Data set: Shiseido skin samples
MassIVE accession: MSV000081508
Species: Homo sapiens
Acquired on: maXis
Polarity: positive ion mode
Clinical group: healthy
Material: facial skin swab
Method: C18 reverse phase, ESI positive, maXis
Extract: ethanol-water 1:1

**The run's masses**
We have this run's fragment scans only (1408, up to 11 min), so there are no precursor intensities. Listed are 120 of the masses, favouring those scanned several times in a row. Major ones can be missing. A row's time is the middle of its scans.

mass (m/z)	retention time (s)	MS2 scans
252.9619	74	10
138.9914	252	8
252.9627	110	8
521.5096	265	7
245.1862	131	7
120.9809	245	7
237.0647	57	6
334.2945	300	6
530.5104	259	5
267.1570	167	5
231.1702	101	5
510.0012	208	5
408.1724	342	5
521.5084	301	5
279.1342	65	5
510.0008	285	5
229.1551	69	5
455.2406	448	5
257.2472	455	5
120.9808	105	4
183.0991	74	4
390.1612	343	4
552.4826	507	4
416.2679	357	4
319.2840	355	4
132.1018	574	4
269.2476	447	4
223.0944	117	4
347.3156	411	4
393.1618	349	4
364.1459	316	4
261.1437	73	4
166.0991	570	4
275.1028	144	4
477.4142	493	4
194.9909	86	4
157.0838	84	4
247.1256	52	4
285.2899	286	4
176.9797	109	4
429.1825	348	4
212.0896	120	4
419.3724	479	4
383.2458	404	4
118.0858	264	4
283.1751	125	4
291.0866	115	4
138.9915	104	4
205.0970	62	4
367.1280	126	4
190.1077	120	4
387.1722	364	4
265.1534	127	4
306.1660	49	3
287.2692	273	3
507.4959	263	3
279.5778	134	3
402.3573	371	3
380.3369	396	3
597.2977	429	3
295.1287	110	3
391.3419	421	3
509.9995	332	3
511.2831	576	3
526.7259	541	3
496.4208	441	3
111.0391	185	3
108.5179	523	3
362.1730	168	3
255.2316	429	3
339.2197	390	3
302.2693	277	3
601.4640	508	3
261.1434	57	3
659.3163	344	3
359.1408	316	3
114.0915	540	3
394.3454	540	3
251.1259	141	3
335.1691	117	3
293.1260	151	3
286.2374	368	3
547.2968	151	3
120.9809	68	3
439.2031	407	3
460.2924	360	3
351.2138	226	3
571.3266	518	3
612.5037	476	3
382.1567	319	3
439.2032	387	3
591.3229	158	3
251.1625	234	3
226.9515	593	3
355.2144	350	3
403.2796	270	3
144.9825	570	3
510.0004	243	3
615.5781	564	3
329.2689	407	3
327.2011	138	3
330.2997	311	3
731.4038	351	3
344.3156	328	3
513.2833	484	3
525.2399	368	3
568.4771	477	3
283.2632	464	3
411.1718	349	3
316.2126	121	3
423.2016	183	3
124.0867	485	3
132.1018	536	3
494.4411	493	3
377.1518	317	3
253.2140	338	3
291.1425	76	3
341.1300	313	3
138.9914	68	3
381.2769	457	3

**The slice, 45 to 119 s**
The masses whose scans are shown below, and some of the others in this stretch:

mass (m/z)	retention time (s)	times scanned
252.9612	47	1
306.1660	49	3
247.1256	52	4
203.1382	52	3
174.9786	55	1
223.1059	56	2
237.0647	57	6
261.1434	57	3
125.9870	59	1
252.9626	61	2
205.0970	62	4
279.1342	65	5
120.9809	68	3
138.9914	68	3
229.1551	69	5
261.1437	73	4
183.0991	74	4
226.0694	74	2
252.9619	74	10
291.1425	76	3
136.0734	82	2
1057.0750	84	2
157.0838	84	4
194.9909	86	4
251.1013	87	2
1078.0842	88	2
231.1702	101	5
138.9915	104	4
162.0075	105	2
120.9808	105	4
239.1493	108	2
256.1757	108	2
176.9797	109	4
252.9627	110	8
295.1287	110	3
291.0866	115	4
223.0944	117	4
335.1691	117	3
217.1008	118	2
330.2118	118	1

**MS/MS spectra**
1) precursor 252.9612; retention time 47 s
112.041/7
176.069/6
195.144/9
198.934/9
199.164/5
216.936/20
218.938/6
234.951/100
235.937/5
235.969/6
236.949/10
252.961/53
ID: Likely inorganic or metal-containing ion. This scan alone may not settle the call. Confidence 0.75.

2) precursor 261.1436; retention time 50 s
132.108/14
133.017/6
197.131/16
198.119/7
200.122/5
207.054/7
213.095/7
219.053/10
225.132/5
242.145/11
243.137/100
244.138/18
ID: [M+H]+ of C11H20N2O5; a weak lead is gamma-Glutamylleucine, CC(C)CC(NC(=O)CCC(N)C(=O)O)C(=O)O or something close to it. This scan alone may not settle the call. Confidence 0.53.
Assigned peaks: 243.137 C11H19N2O4+
Candidates for C11H20N2O5 [M+H]+, with the chance of each: gamma-Glutamylleucine, CC(C)CC(NC(=O)CCC(N)C(=O)O)C(=O)O (0.38); not listed (0.62)

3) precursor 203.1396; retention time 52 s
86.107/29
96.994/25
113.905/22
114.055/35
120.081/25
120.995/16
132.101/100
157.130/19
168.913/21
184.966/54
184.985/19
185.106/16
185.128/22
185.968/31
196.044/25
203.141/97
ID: C9H19N2O3+; most likely C9H18N2O3 as [M+H]+. No structure assigned.

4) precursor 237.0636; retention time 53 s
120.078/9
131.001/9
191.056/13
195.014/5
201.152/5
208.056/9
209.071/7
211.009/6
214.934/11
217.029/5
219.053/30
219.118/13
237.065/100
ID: Ion formula probably C14H9N2O2+. This scan alone may not settle the call.

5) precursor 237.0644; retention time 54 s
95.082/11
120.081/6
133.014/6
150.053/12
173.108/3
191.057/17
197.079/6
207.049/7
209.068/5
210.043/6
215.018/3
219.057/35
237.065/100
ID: Ion formula probably C14H9N2O2+. This scan alone may not settle the call.

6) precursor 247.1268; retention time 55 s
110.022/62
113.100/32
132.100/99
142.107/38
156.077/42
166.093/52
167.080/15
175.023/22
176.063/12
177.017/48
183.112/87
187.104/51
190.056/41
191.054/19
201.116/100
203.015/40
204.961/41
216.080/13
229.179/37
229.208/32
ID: Neutral losses: C2H4O2 to 187.104, CH2O2 + H2O to 183.112. Small ions: 142.107 C5H12N5+.

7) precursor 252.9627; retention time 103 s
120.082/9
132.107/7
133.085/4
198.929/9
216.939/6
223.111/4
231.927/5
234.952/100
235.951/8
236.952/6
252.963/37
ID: Likely inorganic or metal-containing ion. Confidence 0.80.

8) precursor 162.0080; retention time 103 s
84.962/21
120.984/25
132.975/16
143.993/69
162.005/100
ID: Likely inorganic or metal-containing ion. This scan alone may not settle the call. Confidence 0.78.

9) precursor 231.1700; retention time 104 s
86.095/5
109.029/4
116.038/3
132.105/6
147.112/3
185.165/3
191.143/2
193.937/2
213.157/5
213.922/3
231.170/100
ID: Ion formula probably C11H23N2O3+. This scan alone may not settle the call.

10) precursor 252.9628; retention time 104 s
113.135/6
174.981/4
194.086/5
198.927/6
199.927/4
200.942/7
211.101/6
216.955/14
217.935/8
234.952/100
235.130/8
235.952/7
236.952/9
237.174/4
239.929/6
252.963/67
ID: Likely inorganic or metal-containing ion. This scan alone may not settle the call. Confidence 0.78.

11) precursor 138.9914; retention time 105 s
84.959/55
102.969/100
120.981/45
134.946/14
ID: Probably not a sample metabolite as such: calcium adduct ion, CaCH7O5+. Confidence 0.79.

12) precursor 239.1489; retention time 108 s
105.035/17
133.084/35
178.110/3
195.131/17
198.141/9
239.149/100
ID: Likely pentaethylene glycol, OCCOCCOCCOCCOCCO (C10H22O6, [M+H]+). Confidence 0.87. Class: Organooxygen compounds. This scan alone may not settle the call.
Assigned peaks: 239.149 precursor; 133.084 C6H13O3+ from *CCOCCOCCO; 105.035 C7H5O+
Candidates for C10H22O6 [M+H]+, with the chance of each: pentaethylene glycol, OCCOCCOCCOCCOCCO (0.87); not listed (0.13)

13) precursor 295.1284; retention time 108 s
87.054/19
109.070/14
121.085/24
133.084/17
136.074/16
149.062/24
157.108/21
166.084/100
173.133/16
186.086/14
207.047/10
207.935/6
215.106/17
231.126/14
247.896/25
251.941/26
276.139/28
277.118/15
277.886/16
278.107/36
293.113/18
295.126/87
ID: C14H19N2O5+; most likely C14H18N2O5 as [M+H]+. No structure assigned.

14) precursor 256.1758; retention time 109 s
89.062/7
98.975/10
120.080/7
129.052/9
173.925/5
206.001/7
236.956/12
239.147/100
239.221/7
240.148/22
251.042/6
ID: Comes out with scan 12, and together they fit one molecule, C10H22O6, as [M+H]+ there and [M+NH4]+ here. Likely pentaethylene glycol, OCCOCCOCCOCCOCCO (C10H22O6, [M+NH4]+). This scan alone may not settle the call. Confidence 0.82.
Assigned peaks: 239.147 C10H23O6+
Candidates for C10H22O6 [M+NH4]+, with the chance of each: pentaethylene glycol, OCCOCCOCCOCCOCCO (0.82); not listed (0.18)

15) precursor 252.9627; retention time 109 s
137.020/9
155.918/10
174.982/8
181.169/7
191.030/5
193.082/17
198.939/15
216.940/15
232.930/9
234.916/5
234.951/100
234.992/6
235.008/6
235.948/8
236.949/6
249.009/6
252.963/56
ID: Likely inorganic or metal-containing ion. This scan alone may not settle the call. Confidence 0.77.

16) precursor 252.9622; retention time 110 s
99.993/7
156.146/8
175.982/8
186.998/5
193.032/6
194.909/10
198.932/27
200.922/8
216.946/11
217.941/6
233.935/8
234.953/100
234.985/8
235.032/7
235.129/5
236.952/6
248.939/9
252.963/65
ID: Likely inorganic or metal-containing ion. Confidence 0.80.

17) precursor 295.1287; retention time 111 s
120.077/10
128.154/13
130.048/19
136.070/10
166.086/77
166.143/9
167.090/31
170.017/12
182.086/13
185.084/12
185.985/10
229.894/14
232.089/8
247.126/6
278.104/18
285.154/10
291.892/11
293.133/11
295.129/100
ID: [M+H]+ of C14H18N2O5; a weak lead is Glutamylphenylalanine, NC(CCC(=O)NC(Cc1ccccc1)C(=O)O)C(=O)O or something close to it. Confidence 0.65. Class: Carboxylic acids and derivatives.
Assigned peaks: 295.129 precursor; 278.104 C14H16NO5+; 166.086 C9H12NO2+
Candidates for C14H18N2O5 [M+H]+, with the chance of each: Glutamylphenylalanine, NC(CCC(=O)NC(Cc1ccccc1)C(=O)O)C(=O)O (0.43); not listed (0.57)

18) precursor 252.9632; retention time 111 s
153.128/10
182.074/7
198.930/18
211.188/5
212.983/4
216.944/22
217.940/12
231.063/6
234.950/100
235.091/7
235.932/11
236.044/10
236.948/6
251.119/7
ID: Likely inorganic or metal-containing ion. Confidence 0.80.

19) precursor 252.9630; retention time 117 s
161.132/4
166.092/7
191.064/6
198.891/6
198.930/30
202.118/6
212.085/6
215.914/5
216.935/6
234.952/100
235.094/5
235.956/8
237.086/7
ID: Likely inorganic or metal-containing ion. This scan alone may not settle the call. Confidence 0.78.

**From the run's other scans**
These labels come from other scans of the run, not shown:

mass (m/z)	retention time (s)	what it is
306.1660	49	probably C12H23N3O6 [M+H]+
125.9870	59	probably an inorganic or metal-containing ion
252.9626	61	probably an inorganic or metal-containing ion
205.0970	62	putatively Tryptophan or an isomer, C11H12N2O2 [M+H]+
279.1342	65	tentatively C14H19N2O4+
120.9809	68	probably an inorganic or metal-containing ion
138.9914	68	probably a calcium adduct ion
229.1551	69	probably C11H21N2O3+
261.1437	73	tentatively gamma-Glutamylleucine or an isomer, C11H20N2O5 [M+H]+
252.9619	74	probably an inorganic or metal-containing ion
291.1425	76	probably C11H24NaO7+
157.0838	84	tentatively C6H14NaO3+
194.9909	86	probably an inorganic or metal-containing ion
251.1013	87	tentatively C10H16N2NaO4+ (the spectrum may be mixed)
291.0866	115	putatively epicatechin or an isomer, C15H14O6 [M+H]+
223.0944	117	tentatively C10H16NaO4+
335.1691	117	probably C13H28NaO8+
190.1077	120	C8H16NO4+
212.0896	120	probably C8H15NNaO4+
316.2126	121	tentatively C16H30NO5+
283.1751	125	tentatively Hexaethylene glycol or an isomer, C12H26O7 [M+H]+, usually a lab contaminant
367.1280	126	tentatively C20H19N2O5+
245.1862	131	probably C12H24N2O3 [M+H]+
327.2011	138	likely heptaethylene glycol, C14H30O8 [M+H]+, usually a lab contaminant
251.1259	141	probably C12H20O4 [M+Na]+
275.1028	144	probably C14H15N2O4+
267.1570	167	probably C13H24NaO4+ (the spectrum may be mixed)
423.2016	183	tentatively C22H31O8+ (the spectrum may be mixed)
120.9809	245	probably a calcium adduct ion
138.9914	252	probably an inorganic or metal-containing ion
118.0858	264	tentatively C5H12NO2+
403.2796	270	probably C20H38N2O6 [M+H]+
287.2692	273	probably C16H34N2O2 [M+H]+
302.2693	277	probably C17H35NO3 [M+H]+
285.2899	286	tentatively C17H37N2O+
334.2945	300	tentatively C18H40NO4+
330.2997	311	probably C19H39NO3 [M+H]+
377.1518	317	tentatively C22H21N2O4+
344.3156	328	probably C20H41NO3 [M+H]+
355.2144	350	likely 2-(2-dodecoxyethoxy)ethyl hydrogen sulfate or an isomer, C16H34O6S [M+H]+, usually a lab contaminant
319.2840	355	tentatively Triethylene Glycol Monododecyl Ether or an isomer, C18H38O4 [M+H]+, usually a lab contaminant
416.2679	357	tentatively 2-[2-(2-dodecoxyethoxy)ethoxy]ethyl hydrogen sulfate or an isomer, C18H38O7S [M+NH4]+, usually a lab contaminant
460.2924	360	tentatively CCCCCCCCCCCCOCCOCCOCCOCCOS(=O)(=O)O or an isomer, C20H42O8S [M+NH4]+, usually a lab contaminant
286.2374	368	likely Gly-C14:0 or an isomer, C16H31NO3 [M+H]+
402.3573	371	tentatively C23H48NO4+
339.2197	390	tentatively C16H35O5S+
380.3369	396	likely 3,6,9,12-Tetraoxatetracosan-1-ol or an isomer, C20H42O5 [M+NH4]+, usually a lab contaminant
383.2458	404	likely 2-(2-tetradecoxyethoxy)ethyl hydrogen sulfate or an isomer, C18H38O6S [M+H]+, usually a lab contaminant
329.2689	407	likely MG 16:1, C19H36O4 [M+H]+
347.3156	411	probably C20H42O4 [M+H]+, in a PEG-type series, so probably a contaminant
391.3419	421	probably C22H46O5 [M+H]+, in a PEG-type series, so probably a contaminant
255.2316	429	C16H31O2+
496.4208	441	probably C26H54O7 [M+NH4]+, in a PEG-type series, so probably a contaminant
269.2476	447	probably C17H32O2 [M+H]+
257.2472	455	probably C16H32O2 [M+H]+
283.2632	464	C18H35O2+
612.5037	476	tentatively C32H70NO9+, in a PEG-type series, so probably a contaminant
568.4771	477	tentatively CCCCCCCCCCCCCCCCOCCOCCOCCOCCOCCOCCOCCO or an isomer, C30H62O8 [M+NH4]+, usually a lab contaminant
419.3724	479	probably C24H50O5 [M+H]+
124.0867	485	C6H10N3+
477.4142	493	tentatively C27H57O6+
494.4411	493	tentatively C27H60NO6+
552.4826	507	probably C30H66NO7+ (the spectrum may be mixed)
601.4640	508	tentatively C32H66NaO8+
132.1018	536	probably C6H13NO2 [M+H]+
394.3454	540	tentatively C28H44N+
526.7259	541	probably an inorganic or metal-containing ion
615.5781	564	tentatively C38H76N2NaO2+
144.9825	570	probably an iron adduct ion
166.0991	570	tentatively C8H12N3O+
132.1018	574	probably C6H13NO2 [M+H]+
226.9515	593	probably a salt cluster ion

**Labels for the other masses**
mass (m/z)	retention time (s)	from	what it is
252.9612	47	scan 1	probably an inorganic or metal-containing ion
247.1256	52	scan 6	not assigned
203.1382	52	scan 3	probably C9H18N2O3 [M+H]+
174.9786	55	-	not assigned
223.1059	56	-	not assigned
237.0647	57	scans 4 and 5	tentatively C14H9N2O2+
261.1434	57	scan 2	tentatively gamma-Glutamylleucine or an isomer, C11H20N2O5 [M+H]+
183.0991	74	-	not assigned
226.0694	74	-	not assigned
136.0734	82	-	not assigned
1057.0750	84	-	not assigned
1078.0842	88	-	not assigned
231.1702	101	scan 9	tentatively C11H23N2O3+
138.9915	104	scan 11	probably a calcium adduct ion
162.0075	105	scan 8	probably an inorganic or metal-containing ion
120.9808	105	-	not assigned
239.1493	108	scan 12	likely pentaethylene glycol, C10H22O6 [M+H]+, usually a lab contaminant
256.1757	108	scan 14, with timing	probably [M+NH4]+ of the molecule that gives 239.1493 (likely pentaethylene glycol), usually a lab contaminant
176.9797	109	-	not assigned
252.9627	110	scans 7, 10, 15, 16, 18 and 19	probably an inorganic or metal-containing ion
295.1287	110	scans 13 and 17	tentatively Glutamylphenylalanine or an isomer, C14H18N2O5 [M+H]+
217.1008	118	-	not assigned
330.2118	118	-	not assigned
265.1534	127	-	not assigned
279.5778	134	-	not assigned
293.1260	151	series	likely a PEG-type polymer or detergent, one of a series with steps of C2H4O
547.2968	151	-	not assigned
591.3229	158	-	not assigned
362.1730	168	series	likely a PEG-type polymer or detergent, one of a series with steps of C2H4O
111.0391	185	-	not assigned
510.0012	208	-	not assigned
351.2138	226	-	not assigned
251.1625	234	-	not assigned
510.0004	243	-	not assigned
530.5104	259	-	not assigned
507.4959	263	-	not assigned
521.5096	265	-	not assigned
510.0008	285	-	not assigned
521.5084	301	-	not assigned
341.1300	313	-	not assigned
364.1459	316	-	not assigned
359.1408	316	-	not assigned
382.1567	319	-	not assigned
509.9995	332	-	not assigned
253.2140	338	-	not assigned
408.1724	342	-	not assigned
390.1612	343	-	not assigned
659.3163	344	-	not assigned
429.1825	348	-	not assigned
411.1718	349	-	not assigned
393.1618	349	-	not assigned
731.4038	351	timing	probably [2M+Na]+ of the molecule that gives 355.2144 (likely 2-(2-dodecoxyethoxy)ethyl hydrogen sulfate or an isomer), usually a lab contaminant
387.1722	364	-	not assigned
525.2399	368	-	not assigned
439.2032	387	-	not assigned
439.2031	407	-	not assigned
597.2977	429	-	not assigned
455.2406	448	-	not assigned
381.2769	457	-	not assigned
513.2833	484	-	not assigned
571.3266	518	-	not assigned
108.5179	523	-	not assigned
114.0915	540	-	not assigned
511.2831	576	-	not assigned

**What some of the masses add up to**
- At 108 s, 2 masses probably come from one molecule, likely pentaethylene glycol (C10H22O6), usually a lab contaminant: 239.1493 [M+H]+ and 256.1757 [M+NH4]+.
- At 350 s, 2 masses probably come from one molecule, likely 2-(2-dodecoxyethoxy)ethyl hydrogen sulfate or an isomer (C16H34O6S), usually a lab contaminant: 355.2144 [M+H]+ and 731.4038 [2M+Na]+.